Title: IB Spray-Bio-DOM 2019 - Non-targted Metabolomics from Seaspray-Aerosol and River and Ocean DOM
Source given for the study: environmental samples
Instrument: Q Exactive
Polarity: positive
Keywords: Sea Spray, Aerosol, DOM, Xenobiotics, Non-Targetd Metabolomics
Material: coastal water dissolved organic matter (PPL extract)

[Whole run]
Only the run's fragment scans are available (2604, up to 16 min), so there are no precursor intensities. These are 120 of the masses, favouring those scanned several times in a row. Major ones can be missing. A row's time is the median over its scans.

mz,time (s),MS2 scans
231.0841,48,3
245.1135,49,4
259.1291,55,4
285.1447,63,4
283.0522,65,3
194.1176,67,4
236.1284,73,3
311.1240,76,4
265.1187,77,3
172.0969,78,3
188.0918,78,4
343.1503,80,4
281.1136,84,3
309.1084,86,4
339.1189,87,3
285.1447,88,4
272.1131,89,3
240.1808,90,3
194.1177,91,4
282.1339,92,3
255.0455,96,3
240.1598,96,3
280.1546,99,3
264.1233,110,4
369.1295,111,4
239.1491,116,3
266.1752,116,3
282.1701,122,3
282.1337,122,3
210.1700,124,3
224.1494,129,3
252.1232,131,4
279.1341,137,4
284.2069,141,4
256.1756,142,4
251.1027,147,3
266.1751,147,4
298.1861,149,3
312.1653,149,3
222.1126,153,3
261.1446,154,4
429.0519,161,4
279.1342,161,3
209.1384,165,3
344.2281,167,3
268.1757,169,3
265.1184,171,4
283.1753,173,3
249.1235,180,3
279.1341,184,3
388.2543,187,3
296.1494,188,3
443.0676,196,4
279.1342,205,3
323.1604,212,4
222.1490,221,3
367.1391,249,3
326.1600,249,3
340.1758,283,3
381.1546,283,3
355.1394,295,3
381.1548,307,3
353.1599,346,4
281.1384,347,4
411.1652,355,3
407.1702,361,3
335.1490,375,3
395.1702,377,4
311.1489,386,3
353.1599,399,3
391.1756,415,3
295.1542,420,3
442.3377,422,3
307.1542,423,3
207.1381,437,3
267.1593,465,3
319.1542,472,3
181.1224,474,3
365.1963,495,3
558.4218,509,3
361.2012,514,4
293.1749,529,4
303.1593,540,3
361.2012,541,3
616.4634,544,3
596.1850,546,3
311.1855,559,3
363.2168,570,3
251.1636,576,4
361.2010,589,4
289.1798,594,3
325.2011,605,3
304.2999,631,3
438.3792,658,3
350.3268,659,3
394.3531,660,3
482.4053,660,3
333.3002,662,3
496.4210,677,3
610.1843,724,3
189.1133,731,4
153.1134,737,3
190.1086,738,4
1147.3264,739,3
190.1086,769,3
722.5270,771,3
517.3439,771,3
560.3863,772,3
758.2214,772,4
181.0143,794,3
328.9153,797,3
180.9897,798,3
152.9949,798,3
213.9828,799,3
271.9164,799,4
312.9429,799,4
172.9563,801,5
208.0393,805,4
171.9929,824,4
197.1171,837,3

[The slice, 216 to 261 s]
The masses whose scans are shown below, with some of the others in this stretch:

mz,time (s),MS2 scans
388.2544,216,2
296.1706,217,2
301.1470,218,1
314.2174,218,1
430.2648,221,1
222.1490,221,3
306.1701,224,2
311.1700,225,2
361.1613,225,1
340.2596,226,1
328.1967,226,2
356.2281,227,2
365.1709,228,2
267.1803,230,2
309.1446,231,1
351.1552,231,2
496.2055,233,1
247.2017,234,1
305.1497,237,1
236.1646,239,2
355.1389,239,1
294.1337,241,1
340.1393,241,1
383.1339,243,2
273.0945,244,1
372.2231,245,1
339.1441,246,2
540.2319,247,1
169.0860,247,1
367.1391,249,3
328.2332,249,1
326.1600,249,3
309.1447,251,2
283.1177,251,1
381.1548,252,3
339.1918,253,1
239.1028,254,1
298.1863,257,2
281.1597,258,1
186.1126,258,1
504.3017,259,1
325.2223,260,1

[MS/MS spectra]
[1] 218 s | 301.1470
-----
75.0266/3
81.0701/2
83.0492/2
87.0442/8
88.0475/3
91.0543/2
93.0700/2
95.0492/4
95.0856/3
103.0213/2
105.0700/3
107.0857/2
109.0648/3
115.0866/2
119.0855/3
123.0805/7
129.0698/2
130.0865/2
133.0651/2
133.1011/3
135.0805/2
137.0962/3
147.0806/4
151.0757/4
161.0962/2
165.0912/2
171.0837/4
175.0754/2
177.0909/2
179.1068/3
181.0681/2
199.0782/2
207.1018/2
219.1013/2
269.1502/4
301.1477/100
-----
Low-mass fragments fit 165.0912 C10H13O2+, 151.0757 C9H11O2+, 137.0962 C9H13O+, 135.0805 C9H11O+, 133.1011 C10H13+, 130.0865 C6H12NO2+, 129.0698 C10H9+, 123.0805 C8H11O+, 119.0855 C9H11+, 115.0866 C5H11N2O+, 109.0648 C7H9O+, 107.0857 C8H11+, 105.0700 C8H9+, 95.0856 C7H11+, 95.0492 C6H7O+, 93.0700 C7H9+, 91.0543 C7H7+, 87.0442 C4H7O2+, 83.0492 C5H7O+, 81.0701 C6H9+.

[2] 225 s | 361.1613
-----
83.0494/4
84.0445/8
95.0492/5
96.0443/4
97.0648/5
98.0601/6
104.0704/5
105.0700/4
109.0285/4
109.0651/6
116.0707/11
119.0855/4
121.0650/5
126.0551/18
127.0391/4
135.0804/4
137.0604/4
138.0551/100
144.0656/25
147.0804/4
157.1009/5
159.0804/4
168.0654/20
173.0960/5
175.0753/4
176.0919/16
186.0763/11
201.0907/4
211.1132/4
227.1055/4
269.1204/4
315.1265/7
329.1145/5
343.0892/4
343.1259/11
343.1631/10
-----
Best ion formula, uncertain: C15H25N2O8+.
Peaks: 83.0494: C5H7O+; 84.0445: C4H6NO+; 95.0492: C6H7O+; 96.0443: C5H6NO+; 97.0648: C6H9O+; 98.0601: C5H8NO+; 104.0704: C4H10NO2+; 109.0651: C7H9O+; 116.0707: C5H10NO2+; 119.0855: C9H11+; 121.0650: C8H9O+; 126.0551: C6H8NO2+; 127.0391: C6H7O3+; 135.0804: C9H11O+; 138.0551: C7H8NO2+; 144.0656: C6H10NO3+; 147.0804: C10H11O+; 157.1009: C12H13+; 159.0804: C11H11O+; 168.0654: C8H10NO3+; 173.0960: C12H13O+; 175.0753: C11H11O2+; 176.0919: C7H14NO4+; 186.0763: C8H12NO4+; 201.0907: C13H13O2+; 343.1259: C15H21NO8+•
Structure candidates, most likely first: COC(=O)C(C)NC(=O)C(C)OC1C(O)C2COC(O2)C1NC(C)=O as [M+H]+ (in silico) 0.09; COC(=O)C(C)NC(=O)C(C)OC1C(O)C(CO)OC(O)C1NC(C)=O as [M+H-H2O]+ (in silico) 0.04; none of these 0.87

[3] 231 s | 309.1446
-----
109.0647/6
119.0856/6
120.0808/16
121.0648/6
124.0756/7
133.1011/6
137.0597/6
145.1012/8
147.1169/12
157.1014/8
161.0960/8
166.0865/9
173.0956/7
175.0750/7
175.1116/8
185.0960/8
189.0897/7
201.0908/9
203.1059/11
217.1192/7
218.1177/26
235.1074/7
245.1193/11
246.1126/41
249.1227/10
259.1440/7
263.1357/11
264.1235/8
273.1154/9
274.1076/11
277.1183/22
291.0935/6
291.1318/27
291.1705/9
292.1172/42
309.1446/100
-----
Composition C15H21N2O5+; not identified further.
Peaks: 109.0647: C7H9O+; 119.0856: C9H11+; 120.0808: C8H10N+; 121.0648: C8H9O+; 124.0756: C7H10NO+; 133.1011: C10H13+; 137.0597: C8H9O2+; 145.1012: C11H13+; 147.1169: C11H15+; 157.1014: C12H13+; 161.0960: C11H13O+; 166.0865: C9H12NO2+; 173.0956: C12H13O+; 175.0750: C11H11O2+; 175.1116: C12H15O+; 185.0960: C13H13O+; 201.0908: C13H13O2+; 203.1059: C13H15O2+; 217.1192: C9H17N2O4+ loss of C6H4O; 218.1177: C13H16NO2+ loss of C2H5NO3; 235.1074: C12H15N2O3+ loss of C3H6O2; 246.1126: C14H16NO3+ loss of CH5NO2; 249.1227: C13H17N2O3+ loss of C2H4O2; 264.1235: C14H18NO4+ loss of CH3NO; 274.1076: C15H16NO4+ loss of H2O + NH3; 277.1183: C14H17N2O4+ loss of CH4O; 292.1172: C15H18NO5+ loss of NH3; 309.1446: C15H21N2O5+ precursor

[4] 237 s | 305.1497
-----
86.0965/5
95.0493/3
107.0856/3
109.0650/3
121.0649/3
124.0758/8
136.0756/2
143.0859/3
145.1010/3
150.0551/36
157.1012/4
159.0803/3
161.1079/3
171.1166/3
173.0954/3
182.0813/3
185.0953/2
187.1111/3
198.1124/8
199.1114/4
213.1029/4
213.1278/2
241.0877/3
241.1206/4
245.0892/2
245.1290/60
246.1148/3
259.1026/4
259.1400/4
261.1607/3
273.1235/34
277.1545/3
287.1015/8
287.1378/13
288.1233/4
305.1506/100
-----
Likely formula C16H20N2O4 ([M+H]+, ion C16H21N2O4+).
Peaks: 86.0965: C5H12N+; 95.0493: C6H7O+; 107.0856: C8H11+; 109.0650: C7H9O+; 121.0649: C8H9O+; 124.0758: C7H10NO+; 136.0756: C8H10NO+; 143.0859: C11H11+; 145.1010: C11H13+; 150.0551: C8H8NO2+; 157.1012: C12H13+; 159.0803: C11H11O+; 161.1079: C10H13N2+; 171.1166: C13H15+; 173.0954: C12H13O+; 182.0813: C9H12NO3+; 185.0953: C13H13O+; 187.1111: C13H15O+; 198.1124: C10H16NO3+; 199.1114: C14H15O+; 213.1029: C13H13N2O+ loss of C3H8O3; 213.1278: C15H17O+ loss of CH4N2O3; 245.1290: C14H17N2O2+ loss of C2H4O2; 261.1607: C15H21N2O2+ loss of CO2; 273.1235: C15H17N2O3+ loss of CH4O; 277.1545: C15H21N2O3+ loss of CO; 288.1233: C16H18NO4+ loss of NH3; 305.1506: C16H21N2O4+ precursor

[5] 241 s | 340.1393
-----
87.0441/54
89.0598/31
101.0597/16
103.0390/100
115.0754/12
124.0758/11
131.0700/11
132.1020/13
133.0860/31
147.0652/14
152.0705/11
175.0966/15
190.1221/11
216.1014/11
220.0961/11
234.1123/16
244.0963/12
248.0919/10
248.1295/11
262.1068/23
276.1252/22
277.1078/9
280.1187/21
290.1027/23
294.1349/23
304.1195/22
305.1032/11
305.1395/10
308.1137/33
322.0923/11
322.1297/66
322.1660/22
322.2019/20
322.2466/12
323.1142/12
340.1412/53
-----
Composition C16H22NO7+; not identified further.
Peaks: 87.0441: C4H7O2+; 89.0598: C4H9O2+; 101.0597: C5H9O2+; 103.0390: C4H7O3+; 115.0754: C6H11O2+; 124.0758: C7H10NO+; 131.0700: C6H11O3+; 132.1020: C6H14NO2+; 133.0860: C6H13O3+; 147.0652: C6H11O4+; 152.0705: C8H10NO2+; 175.0966: C8H15O4+; 190.1221: C12H16NO+; 216.1014: C13H14NO2+; 220.0961: C12H14NO3+; 234.1123: C13H16NO3+; 244.0963: C14H14NO3+; 248.0919: C13H14NO4+ loss of C3H8O3; 262.1068: C14H16NO4+ loss of C2H6O3; 277.1078: C15H17O5+ loss of CH5NO2; 280.1187: C14H18NO5+ loss of C2H4O2; 290.1027: C15H16NO5+; 294.1349: C15H20NO5+ loss of CH2O2; 305.1032: C16H17O6+ loss of H2O + NH3; 308.1137: C15H18NO6+ loss of CH4O; 322.1297: C16H20NO6+ loss of H2O; 340.1412: C16H22NO7+ precursor

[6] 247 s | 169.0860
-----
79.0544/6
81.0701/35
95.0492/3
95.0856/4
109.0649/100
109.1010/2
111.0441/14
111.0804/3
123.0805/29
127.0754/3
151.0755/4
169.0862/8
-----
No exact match. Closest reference: Vanylglycol, COc1cc(C(O)CO)ccc1O ([M+H-H2O]+ 167.0703), shifted by +2.0157 (+H2). That gives C9H13O3+. Reads as two more hydrogens (a reduced form). The scaffold is a hypothesis.
Peaks: 79.0544: C6H7+ loss of C3H6O3; 81.0701: C6H9+ loss of C3H4O3; 95.0492: C6H7O+ loss of C3H6O2; 109.0649: C7H9O+ loss of C2H4O2; 111.0441: C6H7O2+ loss of C3H6O; 123.0805: C8H11O+ loss of CH2O2; 127.0754: C7H11O2+ loss of C2H2O; 151.0755: C9H11O2+ loss of H2O; 169.0862: C9H13O3+ precursor

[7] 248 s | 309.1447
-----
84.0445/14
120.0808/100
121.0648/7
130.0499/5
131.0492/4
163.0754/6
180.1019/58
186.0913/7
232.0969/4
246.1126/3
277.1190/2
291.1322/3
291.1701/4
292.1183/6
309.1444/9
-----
Likely formula C15H20N2O5 ([M+H]+, ion C15H21N2O5+). Class: Carboxylic acids and derivatives.
Peaks: 84.0445: C4H6NO+; 120.0808: C8H10N+; 121.0648: C8H9O+; 130.0499: C5H8NO3+; 163.0754: C10H11O2+; 180.1019: C10H14NO2+; 186.0913: C12H12NO+; 292.1183: C15H18NO5+ loss of NH3; 309.1444: C15H21N2O5+ precursor
Structure candidates for C15H20N2O5 [M+H]+, most likely first: COC(=O)C(Cc1ccccc1)NC(=O)CCC(N)C(=O)O (in silico) 0.23; none of these 0.77

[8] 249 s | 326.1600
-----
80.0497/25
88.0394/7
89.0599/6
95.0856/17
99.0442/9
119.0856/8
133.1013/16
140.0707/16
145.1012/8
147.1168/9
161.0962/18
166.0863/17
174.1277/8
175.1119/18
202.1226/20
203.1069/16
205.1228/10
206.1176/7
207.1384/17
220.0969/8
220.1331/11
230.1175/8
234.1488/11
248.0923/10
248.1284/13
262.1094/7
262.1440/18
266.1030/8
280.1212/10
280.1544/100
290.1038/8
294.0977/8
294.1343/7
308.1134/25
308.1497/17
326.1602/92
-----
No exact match. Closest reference: 3-Pyrrolidineacetic acid, 2-carboxy-4-[(1Z,3E,5R)-5-carboxy-1-methyl-1,3-hexadien-1-yl]-, (2S,3S,4S)-, CC(=CC=CC(C)C(=O)O)C1CNC(C(=O)O)C1CC(=O)O ([M+H]+ 312.1442), shifted by +14.0157 (+CH2). Ion C16H24NO6+, neutral C16H23NO6. The link is tentative.
Peaks: 80.0497: C5H6N+; 88.0394: C3H6NO2+; 95.0856: C7H11+; 119.0856: C9H11+; 133.1013: C10H13+; 140.0707: C7H10NO2+; 145.1012: C11H13+; 147.1168: C11H15+; 161.0962: C11H13O+; 166.0863: C9H12NO2+; 174.1277: C12H16N+; 175.1119: C12H15O+; 202.1226: C13H16NO+; 203.1069: C13H15O2+; 205.1228: C13H17O2+; 206.1176: C12H16NO2+; 207.1384: C13H19O2+; 220.1331: C13H18NO2+; 230.1175: C14H16NO2+; 234.1488: C14H20NO2+ loss of C2H4O4; 248.1284: C14H18NO3+ loss of C2H6O3; 262.1440: C15H20NO3+ loss of CH2O2 + H2O; 280.1544: C15H22NO4+ loss of CH2O2; 294.1343: C15H20NO5+ loss of CH4O; 308.1497: C16H22NO5+ loss of H2O; 326.1602: C16H24NO6+ precursor

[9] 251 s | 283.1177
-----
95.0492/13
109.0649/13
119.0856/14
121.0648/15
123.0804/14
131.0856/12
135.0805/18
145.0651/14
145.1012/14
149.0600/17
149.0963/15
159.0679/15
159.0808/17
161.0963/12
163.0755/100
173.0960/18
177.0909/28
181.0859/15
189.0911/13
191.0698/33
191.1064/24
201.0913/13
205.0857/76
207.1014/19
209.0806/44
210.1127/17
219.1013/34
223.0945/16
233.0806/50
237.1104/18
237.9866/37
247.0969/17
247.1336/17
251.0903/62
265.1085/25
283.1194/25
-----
Composition C14H19O6+; not identified further.
Peaks: 95.0492: C6H7O+; 109.0649: C7H9O+; 119.0856: C9H11+; 121.0648: C8H9O+; 123.0804: C8H11O+; 131.0856: C10H11+; 135.0805: C9H11O+; 145.0651: C10H9O+; 145.1012: C11H13+; 149.0600: C9H9O2+; 149.0963: C10H13O+; 159.0808: C11H11O+; 161.0963: C11H13O+; 163.0755: C10H11O2+; 173.0960: C12H13O+; 177.0909: C11H13O2+; 181.0859: C10H13O3+; 189.0911: C12H13O2+ loss of C2H6O4; 191.0698: C11H11O3+ loss of C3H8O3; 191.1064: C12H15O2+ loss of C2H4O4; 201.0913: C13H13O2+; 205.0857: C12H13O3+ loss of C2H6O3; 207.1014: C12H15O3+ loss of C2H4O3; 209.0806: C11H13O4+ loss of C3H6O2; 219.1013: C13H15O3+ loss of CH2O2 + H2O; 233.0806: C13H13O4+; 247.0969: C14H15O4+ loss of 2 H2O; 283.1194: C14H19O6+ precursor

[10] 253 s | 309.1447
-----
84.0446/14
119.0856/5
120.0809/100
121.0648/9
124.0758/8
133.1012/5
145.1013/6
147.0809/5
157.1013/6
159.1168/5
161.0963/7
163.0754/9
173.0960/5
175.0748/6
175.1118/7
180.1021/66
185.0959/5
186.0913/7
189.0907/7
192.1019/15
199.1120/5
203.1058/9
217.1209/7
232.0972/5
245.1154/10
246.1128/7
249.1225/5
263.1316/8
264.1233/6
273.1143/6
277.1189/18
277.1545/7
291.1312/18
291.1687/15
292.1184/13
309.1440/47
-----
Composition C15H21N2O5+; not identified further. Class: Carboxylic acids and derivatives.
Peaks: 84.0446: C4H6NO+; 119.0856: C9H11+; 120.0809: C8H10N+; 121.0648: C8H9O+; 124.0758: C7H10NO+; 133.1012: C10H13+; 145.1013: C11H13+; 147.0809: C10H11O+; 157.1013: C12H13+; 159.1168: C12H15+; 161.0963: C11H13O+; 163.0754: C10H11O2+; 173.0960: C12H13O+; 175.0748: C11H11O2+; 175.1118: C12H15O+; 180.1021: C10H14NO2+; 185.0959: C13H13O+; 186.0913: C12H12NO+; 189.0907: C12H13O2+; 192.1019: C11H14NO2+; 199.1120: C14H15O+; 232.0972: C13H14NO3+ loss of C2H7NO2; 246.1128: C14H16NO3+ loss of CH5NO2; 264.1233: C14H18NO4+ loss of CH3NO; 277.1189: C14H17N2O4+ loss of CH4O; 292.1184: C15H18NO5+ loss of NH3; 309.1440: C15H21N2O5+ precursor

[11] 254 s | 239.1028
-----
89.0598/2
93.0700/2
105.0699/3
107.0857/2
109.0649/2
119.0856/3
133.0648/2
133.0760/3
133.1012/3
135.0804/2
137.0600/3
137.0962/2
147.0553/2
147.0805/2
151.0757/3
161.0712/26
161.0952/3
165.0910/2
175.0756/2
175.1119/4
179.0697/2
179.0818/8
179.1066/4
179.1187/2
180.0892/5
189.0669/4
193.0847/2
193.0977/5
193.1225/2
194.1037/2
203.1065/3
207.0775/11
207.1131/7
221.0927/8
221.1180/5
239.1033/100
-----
Likely formula C11H14N2O4 ([M+H]+, ion C11H15N2O4+).
Peaks: 89.0598: C4H9O2+; 93.0700: C7H9+; 105.0699: C8H9+; 107.0857: C8H11+; 109.0649: C7H9O+; 119.0856: C9H11+; 133.0648: C9H9O+; 133.0760: C8H9N2+; 133.1012: C10H13+; 135.0804: C9H11O+; 137.0600: C8H9O2+; 137.0962: C9H13O+; 147.0553: C8H7N2O+ loss of C3H8O3; 147.0805: C10H11O+ loss of CH4N2O3; 151.0757: C9H11O2+ loss of C2H4N2O2; 161.0712: C9H9N2O+ loss of C2H6O3; 165.0910: C10H13O2+ loss of CH2N2O2; 179.0697: C10H11O3+ loss of CH4N2O; 179.0818: C9H11N2O2+ loss of C2H4O2; 180.0892: C9H12N2O2+•; 189.0669: C10H9N2O2+; 193.0977: C10H13N2O2+ loss of CH2O2; 207.0775: C10H11N2O3+ loss of CH4O; 221.0927: C11H13N2O3+ loss of H2O; 239.1033: C11H15N2O4+ precursor
Structure candidates for C11H14N2O4 [M+H]+, most likely first: 3-[5-(3-methoxy-3-oxopropyl)pyrazin-2-yl]propanoic acid, COC(=O)CCc1cnc(CCC(=O)O)cn1 0.27; none of these 0.73

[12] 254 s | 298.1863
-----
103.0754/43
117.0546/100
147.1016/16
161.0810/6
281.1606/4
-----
Likely formula C12H24O7 ([M+NH4]+, ion C12H28NO7+). Class: Carboxylic acids and derivatives.
Peaks: 103.0754: C5H11O2+; 117.0546: C5H9O3+; 147.1016: C7H15O3+; 161.0810: C7H13O4+; 281.1606: C12H25O7+ loss of NH3
Structure candidates for C12H24O7 [M+NH4]+, most likely first: COCCOCCOCCOCCOCC(=O)OC 0.43; COCCOCCOCCOCCOC(=O)COC 0.25; none of these 0.32

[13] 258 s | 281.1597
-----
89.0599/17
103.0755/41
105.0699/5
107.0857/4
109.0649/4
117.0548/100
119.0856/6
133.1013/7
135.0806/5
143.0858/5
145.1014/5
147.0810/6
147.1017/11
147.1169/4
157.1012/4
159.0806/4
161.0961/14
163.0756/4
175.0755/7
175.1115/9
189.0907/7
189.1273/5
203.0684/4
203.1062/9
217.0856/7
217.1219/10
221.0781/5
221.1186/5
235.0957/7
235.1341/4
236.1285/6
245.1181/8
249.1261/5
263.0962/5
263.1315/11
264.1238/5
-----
Appears at about the same time as scan 12, and together they fit one molecule, C12H24O7, as [M+NH4]+ there and [M+H]+ here. That would make the ion C12H25O7+.
Peaks: 89.0599: C4H9O2+; 103.0755: C5H11O2+; 105.0699: C8H9+; 107.0857: C8H11+; 109.0649: C7H9O+; 117.0548: C5H9O3+; 119.0856: C9H11+; 133.1013: C10H13+; 135.0806: C9H11O+; 143.0858: C11H11+; 145.1014: C11H13+; 147.0810: C10H11O+; 147.1017: C7H15O3+; 147.1169: C11H15+; 161.0961: C11H13O+; 163.0756: C10H11O2+
Structure candidates for C12H24O7 [M+H]+, most likely first: COCCOCCOCCOCCOCC(=O)OC 0.47; COCCOCCOCCOCCOC(=O)COC 0.04; none of these 0.49

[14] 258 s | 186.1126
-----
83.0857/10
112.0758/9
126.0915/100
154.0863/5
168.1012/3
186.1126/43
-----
Composition C9H16NO3+; not identified further.
Peaks: 83.0857: C6H11+; 112.0758: C6H10NO+ loss of C3H6O2; 126.0915: C7H12NO+ loss of C2H4O2; 154.0863: C8H12NO2+ loss of CH4O; 186.1126: C9H16NO3+ precursor

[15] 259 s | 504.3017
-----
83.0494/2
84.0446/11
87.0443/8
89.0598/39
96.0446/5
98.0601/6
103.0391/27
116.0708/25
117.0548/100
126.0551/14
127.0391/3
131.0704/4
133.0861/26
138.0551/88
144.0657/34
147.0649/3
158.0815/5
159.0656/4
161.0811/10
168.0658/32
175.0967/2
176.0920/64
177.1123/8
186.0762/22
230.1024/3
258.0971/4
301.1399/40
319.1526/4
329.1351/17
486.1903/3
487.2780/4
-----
Composition C21H46NO12+; not identified further. Class: Carboxylic acids and derivatives.
Peaks: 87.0443: C4H7O2+; 89.0598: C4H9O2+; 103.0391: C4H7O3+; 117.0548: C5H9O3+; 133.0861: C6H13O3+; 158.0815: C7H12NO3+; 161.0811: C7H13O4+; 168.0658: C8H10NO3+; 176.0920: C7H14NO4+; 177.1123: C8H17O4+; 186.0762: C8H12NO4+

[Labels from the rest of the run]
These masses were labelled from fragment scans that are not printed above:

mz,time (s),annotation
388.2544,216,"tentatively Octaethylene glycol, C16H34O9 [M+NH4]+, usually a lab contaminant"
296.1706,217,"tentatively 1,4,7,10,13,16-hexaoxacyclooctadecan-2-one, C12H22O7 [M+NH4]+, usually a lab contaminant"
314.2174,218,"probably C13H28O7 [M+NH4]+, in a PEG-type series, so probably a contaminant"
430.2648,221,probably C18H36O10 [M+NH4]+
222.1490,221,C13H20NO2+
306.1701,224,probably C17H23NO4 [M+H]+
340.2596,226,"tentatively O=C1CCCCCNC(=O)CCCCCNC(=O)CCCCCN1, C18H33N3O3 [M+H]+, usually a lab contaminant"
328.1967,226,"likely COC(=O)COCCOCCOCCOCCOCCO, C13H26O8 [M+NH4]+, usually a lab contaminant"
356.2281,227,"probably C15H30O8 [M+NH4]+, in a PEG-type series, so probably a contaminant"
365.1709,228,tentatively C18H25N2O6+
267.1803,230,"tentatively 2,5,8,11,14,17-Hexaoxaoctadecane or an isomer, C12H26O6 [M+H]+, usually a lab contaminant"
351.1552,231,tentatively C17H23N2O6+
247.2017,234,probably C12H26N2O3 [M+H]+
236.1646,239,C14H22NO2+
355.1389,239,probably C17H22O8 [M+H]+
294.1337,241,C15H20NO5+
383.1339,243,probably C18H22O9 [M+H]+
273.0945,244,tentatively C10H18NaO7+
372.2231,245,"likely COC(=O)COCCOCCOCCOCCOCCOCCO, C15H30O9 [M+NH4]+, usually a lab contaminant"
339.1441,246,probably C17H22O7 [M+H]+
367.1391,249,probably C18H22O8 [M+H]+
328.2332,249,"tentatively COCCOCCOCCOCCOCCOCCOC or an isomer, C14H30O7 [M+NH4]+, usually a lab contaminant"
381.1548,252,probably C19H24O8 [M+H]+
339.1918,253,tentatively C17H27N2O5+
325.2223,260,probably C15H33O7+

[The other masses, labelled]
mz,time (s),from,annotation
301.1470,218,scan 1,unassigned
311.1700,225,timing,"probably [M+H]+ of the molecule that gives 328.1967 (likely COC(=O)COCCOCCOCCOCCOCCO), usually a lab contaminant"
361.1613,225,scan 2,tentatively C15H25N2O8+
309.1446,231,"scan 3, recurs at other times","C15H21N2O5+ (perhaps background, or a peak's tail)"
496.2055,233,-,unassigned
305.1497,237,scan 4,probably C16H20N2O4 [M+H]+
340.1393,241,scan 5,C16H22NO7+
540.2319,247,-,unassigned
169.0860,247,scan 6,C9H13O3+
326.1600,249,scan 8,probably C16H23NO6 [M+H]+
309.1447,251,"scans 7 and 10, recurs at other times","probably C15H20N2O5 [M+H]+ (perhaps background, or a peak's tail)"
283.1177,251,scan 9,C14H19O6+
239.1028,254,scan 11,probably C11H14N2O4 [M+H]+
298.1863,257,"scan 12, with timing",probably [M+NH4]+ of the molecule that gives 281.1597 (C12H24O7)
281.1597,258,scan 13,probably C12H24O7 [M+H]+
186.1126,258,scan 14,C9H16NO3+
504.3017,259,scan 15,"C21H46NO12+, in a PEG-type series, so probably a contaminant"

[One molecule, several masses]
- At 226 s, 2 masses probably come from one molecule, likely COC(=O)COCCOCCOCCOCCOCCO (C13H26O8), usually a lab contaminant: 328.1967 [M+NH4]+ and 311.1700 [M+H]+.
- At 258 s, 2 masses probably come from one molecule, C12H24O7: 281.1597 [M+H]+ and 298.1863 [M+NH4]+.